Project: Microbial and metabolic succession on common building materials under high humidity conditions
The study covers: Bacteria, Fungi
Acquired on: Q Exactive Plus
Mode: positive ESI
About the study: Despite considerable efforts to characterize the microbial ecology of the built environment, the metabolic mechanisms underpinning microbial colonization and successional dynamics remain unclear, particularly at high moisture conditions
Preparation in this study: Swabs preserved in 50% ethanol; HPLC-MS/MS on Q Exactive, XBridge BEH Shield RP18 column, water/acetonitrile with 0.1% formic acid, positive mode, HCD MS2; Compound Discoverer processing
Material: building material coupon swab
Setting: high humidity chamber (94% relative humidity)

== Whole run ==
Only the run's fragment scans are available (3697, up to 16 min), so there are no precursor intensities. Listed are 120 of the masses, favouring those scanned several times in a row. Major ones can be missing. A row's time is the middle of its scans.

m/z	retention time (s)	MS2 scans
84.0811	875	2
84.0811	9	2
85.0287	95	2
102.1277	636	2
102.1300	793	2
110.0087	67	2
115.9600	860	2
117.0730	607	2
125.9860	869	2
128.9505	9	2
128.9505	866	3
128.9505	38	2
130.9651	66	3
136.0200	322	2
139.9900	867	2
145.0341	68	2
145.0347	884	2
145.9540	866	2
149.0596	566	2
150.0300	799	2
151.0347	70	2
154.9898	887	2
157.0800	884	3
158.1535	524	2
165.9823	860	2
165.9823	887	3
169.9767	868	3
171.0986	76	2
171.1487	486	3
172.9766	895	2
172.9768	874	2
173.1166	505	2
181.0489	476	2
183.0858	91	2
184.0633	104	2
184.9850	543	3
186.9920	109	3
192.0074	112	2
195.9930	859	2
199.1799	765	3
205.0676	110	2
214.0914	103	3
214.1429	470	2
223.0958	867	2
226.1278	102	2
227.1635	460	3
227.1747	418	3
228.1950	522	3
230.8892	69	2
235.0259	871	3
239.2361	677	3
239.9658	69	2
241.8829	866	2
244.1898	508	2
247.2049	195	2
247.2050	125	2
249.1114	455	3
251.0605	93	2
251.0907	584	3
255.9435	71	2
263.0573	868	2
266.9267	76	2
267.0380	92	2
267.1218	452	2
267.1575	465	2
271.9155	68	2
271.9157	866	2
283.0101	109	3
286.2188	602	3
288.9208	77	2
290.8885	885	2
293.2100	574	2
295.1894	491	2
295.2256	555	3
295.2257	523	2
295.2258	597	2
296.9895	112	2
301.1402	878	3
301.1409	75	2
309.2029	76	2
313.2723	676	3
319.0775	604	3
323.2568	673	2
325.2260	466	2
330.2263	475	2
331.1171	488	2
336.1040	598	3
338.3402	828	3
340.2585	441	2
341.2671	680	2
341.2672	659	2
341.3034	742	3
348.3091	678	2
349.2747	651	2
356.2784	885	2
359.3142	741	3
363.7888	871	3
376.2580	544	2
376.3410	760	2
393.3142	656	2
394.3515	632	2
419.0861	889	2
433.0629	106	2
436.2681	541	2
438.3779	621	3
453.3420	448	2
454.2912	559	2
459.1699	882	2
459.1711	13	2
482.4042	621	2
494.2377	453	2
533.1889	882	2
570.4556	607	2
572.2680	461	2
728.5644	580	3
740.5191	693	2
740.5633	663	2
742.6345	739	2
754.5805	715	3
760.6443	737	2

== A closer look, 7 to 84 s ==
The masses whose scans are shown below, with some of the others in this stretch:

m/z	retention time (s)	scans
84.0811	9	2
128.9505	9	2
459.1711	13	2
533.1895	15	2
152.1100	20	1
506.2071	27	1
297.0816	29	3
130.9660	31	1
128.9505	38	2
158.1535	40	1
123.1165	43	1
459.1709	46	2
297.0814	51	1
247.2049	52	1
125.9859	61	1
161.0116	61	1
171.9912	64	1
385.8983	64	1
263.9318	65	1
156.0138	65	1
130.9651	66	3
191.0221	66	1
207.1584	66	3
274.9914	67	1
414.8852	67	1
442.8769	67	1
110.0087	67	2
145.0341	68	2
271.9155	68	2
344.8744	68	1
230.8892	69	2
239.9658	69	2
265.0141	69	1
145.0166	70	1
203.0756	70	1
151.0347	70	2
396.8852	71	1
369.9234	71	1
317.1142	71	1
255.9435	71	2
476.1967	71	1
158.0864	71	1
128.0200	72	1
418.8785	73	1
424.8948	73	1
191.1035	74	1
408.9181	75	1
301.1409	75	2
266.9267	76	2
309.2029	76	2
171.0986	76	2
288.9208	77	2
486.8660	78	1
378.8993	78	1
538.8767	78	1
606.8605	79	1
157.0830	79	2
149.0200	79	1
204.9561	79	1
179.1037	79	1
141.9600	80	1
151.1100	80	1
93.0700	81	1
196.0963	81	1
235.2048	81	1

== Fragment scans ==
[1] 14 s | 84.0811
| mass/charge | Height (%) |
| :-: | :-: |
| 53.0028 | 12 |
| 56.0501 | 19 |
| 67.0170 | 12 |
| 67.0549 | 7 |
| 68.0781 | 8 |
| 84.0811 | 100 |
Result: Ion C5H10N+, likely [M+H]+ of C5H9N; structure open.

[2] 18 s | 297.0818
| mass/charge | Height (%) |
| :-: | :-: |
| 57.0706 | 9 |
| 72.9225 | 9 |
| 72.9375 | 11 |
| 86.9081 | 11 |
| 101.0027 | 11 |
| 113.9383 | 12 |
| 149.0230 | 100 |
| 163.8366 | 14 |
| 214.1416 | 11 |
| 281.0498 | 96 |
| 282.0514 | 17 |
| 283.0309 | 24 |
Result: Likely siloxane background ion.

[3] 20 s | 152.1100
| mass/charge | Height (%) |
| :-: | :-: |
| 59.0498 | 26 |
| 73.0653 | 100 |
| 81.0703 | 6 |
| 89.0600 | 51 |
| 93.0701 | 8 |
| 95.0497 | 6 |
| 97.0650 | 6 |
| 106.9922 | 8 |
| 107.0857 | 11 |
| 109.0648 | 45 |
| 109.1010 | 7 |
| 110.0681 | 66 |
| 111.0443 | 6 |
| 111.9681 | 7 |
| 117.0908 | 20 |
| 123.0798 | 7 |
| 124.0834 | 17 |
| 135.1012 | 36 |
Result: No confident match or formula.

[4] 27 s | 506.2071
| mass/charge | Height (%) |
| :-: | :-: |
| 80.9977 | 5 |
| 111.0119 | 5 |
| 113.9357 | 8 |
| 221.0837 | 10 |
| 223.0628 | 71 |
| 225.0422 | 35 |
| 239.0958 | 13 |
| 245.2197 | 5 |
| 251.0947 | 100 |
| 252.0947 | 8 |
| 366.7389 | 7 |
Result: Likely siloxane background ion.

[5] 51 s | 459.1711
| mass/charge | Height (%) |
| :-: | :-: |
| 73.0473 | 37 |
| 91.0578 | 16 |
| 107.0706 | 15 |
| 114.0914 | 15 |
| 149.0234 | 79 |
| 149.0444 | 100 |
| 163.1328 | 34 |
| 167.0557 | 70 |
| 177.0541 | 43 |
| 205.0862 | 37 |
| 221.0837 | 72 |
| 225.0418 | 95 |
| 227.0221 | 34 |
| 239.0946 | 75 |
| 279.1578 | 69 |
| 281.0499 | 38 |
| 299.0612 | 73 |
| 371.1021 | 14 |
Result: Small ions: 163.1328 C8H19O3+, 114.0914 C6H12NO+, 107.0706 C4H11O3+.

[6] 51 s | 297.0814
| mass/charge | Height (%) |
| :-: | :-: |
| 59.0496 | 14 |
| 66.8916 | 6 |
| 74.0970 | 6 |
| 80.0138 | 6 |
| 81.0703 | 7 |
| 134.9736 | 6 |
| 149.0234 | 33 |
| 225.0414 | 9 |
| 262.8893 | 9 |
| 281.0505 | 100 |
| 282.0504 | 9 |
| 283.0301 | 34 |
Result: Likely siloxane background ion.

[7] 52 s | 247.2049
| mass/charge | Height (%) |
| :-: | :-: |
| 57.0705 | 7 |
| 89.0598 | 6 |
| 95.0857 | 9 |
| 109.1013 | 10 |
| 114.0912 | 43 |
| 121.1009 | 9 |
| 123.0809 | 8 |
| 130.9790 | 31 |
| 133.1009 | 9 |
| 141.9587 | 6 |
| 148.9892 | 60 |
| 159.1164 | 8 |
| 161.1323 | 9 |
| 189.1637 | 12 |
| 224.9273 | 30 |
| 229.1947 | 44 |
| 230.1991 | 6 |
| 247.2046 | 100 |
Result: Best ion formula, uncertain: C17H27O+. Much of the strong signal is not assigned to this ion.

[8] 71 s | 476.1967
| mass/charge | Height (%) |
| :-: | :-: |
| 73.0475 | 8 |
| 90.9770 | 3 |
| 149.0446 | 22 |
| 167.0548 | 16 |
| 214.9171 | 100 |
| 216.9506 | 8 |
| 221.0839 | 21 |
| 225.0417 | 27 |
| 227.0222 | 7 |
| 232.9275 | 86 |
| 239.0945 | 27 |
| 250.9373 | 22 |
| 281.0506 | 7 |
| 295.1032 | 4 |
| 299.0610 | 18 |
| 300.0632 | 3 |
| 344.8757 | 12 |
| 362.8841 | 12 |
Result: Likely siloxane background ion. This scan alone may not settle the call.

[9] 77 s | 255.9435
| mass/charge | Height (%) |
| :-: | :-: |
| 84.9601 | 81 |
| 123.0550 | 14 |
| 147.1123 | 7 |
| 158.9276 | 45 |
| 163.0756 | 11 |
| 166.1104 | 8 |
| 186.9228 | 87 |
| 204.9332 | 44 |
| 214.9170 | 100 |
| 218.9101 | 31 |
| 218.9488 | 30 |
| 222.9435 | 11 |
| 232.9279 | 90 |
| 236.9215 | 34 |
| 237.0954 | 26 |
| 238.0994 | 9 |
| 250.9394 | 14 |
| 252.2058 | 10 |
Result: Likely inorganic or metal-containing ion.

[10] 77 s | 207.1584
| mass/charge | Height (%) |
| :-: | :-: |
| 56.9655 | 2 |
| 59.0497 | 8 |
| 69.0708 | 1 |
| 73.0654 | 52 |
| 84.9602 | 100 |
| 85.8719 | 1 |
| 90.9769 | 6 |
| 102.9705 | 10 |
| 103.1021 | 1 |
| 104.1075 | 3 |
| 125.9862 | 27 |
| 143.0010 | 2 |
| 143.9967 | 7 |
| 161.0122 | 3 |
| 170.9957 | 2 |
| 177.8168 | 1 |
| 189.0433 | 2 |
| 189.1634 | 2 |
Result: Ion C10H23O4+, likely [M+H]+ of C10H22O4; structure open. Much of the strong signal is not assigned to this ion.

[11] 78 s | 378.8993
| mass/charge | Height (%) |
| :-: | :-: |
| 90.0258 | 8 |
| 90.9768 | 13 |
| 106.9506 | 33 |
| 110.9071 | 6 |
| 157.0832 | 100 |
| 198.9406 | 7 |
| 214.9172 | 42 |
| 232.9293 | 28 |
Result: Likely inorganic or metal-containing ion.

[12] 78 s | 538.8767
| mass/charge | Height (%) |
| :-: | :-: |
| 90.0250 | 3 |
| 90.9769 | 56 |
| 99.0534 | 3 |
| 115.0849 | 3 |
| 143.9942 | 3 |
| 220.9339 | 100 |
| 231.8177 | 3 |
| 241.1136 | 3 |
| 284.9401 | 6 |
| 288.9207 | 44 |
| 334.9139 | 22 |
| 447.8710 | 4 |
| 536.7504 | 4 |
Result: Likely inorganic or metal-containing ion.

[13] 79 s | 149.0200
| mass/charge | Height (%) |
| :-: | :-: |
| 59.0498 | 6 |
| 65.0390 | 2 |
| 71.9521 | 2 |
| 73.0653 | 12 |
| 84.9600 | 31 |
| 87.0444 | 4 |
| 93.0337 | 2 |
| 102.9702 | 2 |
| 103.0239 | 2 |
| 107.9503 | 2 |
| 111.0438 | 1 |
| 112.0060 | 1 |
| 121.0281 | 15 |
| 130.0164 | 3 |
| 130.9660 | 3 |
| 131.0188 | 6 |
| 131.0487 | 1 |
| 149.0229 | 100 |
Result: Small ions: 93.0337 C6H5O+, 65.0390 C5H5+.

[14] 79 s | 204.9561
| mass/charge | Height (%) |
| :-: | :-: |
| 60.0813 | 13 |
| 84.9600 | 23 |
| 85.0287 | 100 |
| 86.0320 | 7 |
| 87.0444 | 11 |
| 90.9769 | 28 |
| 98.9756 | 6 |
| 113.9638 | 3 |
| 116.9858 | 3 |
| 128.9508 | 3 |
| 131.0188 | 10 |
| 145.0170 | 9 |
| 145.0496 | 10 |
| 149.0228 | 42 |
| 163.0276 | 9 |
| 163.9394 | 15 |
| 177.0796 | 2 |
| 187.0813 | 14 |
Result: Likely inorganic or metal-containing ion. This scan alone may not settle the call.

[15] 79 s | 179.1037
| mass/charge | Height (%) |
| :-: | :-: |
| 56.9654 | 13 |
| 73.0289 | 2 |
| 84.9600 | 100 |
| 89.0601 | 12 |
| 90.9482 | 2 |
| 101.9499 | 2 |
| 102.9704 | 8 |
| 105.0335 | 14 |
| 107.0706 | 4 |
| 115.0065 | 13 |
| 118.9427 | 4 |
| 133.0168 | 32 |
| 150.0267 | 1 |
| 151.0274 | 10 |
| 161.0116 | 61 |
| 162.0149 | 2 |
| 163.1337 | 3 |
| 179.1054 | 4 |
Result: Ion formula C9H16NaO2+; adduct and structure open. This ion alone may not settle the call. Much of the strong signal is not assigned to this ion.

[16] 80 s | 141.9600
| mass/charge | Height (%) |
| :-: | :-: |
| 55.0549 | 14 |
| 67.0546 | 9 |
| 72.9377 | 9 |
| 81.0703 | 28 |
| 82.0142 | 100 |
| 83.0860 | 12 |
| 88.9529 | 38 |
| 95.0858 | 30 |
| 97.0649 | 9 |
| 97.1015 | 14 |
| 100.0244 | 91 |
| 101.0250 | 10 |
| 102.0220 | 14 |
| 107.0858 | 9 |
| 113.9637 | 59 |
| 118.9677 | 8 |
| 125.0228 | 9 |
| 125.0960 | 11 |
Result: No confident match or formula.

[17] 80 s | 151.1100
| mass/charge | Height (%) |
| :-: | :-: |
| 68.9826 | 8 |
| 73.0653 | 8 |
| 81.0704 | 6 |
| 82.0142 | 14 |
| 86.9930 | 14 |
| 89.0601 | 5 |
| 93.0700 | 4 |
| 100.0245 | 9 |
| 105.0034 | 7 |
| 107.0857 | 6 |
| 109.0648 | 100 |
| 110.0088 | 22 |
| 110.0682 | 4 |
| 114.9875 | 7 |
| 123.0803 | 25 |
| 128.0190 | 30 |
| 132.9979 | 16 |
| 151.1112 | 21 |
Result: Losses from the precursor: C2H4 to 123.0803. Small ions: 123.0803 C8H11O+, 109.0648 C7H9O+, 107.0857 C8H11+, 89.0601 C4H9O2+, 81.0704 C6H9+, 73.0653 C4H9O+.

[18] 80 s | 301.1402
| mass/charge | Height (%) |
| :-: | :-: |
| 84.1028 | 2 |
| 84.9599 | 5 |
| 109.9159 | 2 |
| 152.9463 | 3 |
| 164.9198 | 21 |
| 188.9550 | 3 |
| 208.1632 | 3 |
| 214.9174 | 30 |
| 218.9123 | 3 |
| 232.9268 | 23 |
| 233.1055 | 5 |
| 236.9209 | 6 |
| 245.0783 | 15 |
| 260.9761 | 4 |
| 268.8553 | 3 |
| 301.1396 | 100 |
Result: Best ion formula, uncertain: C16H22NaO4+. This scan alone may not settle the call.

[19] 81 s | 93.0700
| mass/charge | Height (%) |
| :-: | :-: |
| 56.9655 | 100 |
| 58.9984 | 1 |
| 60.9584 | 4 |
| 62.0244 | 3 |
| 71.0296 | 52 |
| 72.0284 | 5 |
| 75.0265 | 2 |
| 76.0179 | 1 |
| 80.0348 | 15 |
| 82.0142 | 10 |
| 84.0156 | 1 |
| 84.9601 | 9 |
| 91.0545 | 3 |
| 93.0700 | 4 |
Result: Best ion formula, uncertain: C7H9+. This scan alone may not settle the call. Much of the strong signal is not assigned to this ion.

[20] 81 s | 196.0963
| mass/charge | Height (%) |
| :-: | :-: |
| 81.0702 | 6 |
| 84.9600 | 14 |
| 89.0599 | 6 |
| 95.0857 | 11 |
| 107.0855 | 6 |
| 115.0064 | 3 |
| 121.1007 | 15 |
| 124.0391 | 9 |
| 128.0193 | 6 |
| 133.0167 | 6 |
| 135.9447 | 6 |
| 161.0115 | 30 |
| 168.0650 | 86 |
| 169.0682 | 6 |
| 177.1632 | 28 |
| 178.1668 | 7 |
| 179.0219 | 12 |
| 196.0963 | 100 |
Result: Ion C10H14NO3+, likely [M]+ of C10H14NO3; structure open.
Fragment ions:
81.0702: C6H9+
89.0599: C4H9O2+
95.0857: C7H11+
107.0855: C8H11+ (loss of C2H3NO3)
121.1007: C9H13+ (loss of CHNO3)
124.0391: C6H6NO2+ (loss of C4H8O)
168.0650: C8H10NO3+ (loss of C2H4)
196.0963: C10H14NO3+ precursor
Structure candidates for C10H14NO3 [M]+, most likely first:
CCOC(=O)c1ccc[n+](CCO)c1 (in silico), p=13%
CCOC(=O)c1cc[n+](CCO)cc1 (in silico), p=7%
none of these, p=80%

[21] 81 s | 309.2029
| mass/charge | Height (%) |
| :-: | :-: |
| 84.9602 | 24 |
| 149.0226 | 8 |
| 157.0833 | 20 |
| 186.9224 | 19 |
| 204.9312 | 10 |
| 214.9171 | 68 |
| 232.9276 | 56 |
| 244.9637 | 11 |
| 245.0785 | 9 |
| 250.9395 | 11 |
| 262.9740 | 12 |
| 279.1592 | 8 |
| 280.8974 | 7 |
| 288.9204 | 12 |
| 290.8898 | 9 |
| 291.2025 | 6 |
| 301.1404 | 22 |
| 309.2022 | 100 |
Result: Best ion formula, uncertain: C16H30NaO4+. This ion alone may not settle the call. Much of the strong signal is not assigned to this ion.

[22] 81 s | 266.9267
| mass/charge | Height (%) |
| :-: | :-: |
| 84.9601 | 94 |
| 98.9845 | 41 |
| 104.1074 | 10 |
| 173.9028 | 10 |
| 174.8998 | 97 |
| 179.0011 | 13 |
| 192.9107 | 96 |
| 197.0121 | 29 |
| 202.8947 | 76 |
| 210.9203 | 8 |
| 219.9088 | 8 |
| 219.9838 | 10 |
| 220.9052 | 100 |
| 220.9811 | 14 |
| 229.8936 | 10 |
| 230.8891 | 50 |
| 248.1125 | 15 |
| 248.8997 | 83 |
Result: Likely inorganic or metal-containing ion.

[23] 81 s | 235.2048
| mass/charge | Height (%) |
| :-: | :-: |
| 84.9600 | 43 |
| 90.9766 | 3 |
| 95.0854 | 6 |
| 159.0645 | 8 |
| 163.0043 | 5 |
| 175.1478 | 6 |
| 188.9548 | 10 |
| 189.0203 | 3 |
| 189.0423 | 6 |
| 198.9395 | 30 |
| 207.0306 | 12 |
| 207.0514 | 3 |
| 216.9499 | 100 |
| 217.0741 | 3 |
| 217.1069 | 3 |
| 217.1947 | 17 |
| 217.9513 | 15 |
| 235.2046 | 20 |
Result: Best ion formula, uncertain: C16H27O+. This scan alone may not settle the call. Much of the strong signal is not assigned to this ion.

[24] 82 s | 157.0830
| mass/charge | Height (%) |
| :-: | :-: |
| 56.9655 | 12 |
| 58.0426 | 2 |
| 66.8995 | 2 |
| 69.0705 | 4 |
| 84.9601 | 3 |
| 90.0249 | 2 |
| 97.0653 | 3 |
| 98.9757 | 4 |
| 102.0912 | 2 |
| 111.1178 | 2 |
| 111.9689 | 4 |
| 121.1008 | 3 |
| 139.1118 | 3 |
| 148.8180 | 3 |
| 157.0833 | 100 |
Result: Best ion formula, uncertain: C6H14NaO3+. This scan alone may not settle the call.

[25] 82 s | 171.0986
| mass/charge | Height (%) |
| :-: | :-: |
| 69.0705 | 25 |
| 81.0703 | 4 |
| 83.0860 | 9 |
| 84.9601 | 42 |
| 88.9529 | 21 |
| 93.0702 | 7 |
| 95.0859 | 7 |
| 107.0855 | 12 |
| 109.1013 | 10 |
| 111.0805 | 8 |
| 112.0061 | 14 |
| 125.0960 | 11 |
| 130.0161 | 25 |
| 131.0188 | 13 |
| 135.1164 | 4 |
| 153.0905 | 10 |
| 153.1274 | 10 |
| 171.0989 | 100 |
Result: Best ion formula, uncertain: C7H16NaO3+. This ion alone may not settle the call. Much of the strong signal is not assigned to this ion.

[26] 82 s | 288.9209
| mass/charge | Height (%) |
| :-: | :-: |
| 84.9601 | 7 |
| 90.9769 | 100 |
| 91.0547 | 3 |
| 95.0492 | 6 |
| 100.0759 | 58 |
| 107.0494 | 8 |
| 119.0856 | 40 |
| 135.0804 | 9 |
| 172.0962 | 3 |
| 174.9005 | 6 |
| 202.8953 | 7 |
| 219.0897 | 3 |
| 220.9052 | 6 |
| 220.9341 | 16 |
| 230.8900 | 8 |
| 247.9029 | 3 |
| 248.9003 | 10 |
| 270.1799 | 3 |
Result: Likely inorganic or metal-containing ion. This scan alone may not settle the call.

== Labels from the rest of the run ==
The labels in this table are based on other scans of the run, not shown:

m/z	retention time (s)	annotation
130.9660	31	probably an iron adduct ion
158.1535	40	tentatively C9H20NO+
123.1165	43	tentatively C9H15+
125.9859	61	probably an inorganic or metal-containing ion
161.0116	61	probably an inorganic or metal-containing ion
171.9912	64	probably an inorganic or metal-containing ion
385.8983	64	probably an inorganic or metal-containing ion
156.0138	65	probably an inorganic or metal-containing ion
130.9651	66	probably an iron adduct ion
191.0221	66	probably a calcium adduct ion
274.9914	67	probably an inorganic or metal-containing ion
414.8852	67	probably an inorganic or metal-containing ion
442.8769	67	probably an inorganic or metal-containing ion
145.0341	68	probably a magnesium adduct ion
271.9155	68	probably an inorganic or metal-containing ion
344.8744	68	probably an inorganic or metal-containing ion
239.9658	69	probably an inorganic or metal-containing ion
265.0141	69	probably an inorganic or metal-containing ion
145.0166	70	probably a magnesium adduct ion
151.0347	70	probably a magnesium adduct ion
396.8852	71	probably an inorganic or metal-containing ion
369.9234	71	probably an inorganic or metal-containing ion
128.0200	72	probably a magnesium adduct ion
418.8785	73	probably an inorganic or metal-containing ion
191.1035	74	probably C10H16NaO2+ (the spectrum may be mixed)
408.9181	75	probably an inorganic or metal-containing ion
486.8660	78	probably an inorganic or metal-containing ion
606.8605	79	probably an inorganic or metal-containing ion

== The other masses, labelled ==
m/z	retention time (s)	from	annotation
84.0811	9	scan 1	probably C5H9N [M+H]+
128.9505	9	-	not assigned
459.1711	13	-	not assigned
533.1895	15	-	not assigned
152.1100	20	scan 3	not assigned
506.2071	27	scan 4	probably a siloxane background ion
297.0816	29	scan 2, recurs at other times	probably a siloxane background ion (perhaps background, or a peak's tail)
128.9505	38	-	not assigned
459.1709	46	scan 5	not assigned
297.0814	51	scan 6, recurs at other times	probably a siloxane background ion (perhaps background, or a peak's tail)
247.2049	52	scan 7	tentatively C17H27O+ (the spectrum may be mixed)
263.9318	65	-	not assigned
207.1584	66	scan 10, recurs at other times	probably C10H22O4 [M+H]+ (the spectrum may be mixed) (perhaps background, or a peak's tail)
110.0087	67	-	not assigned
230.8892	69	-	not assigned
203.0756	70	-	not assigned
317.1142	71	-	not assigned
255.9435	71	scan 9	probably an inorganic or metal-containing ion
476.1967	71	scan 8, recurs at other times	probably a siloxane background ion (perhaps background, or a peak's tail)
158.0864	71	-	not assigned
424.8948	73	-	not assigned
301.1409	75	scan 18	tentatively C16H22NaO4+
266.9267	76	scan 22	probably an inorganic or metal-containing ion
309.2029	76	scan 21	tentatively C16H30NaO4+ (the spectrum may be mixed)
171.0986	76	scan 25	tentatively C7H16NaO3+ (the spectrum may be mixed)
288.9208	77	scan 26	probably an inorganic or metal-containing ion
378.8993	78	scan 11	probably an inorganic or metal-containing ion
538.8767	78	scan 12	probably an inorganic or metal-containing ion
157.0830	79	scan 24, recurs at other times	tentatively C6H14NaO3+ (perhaps background, or a peak's tail)
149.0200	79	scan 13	not assigned
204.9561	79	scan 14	probably an inorganic or metal-containing ion
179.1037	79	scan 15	probably C9H16NaO2+ (the spectrum may be mixed)
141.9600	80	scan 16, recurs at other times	not assigned (perhaps background, or a peak's tail)
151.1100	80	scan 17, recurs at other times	not assigned (perhaps background, or a peak's tail)
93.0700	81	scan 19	tentatively C7H9+ (the spectrum may be mixed)
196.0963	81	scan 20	probably C10H14NO3 [M]+
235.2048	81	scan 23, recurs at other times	tentatively C16H27O+ (the spectrum may be mixed) (perhaps background, or a peak's tail)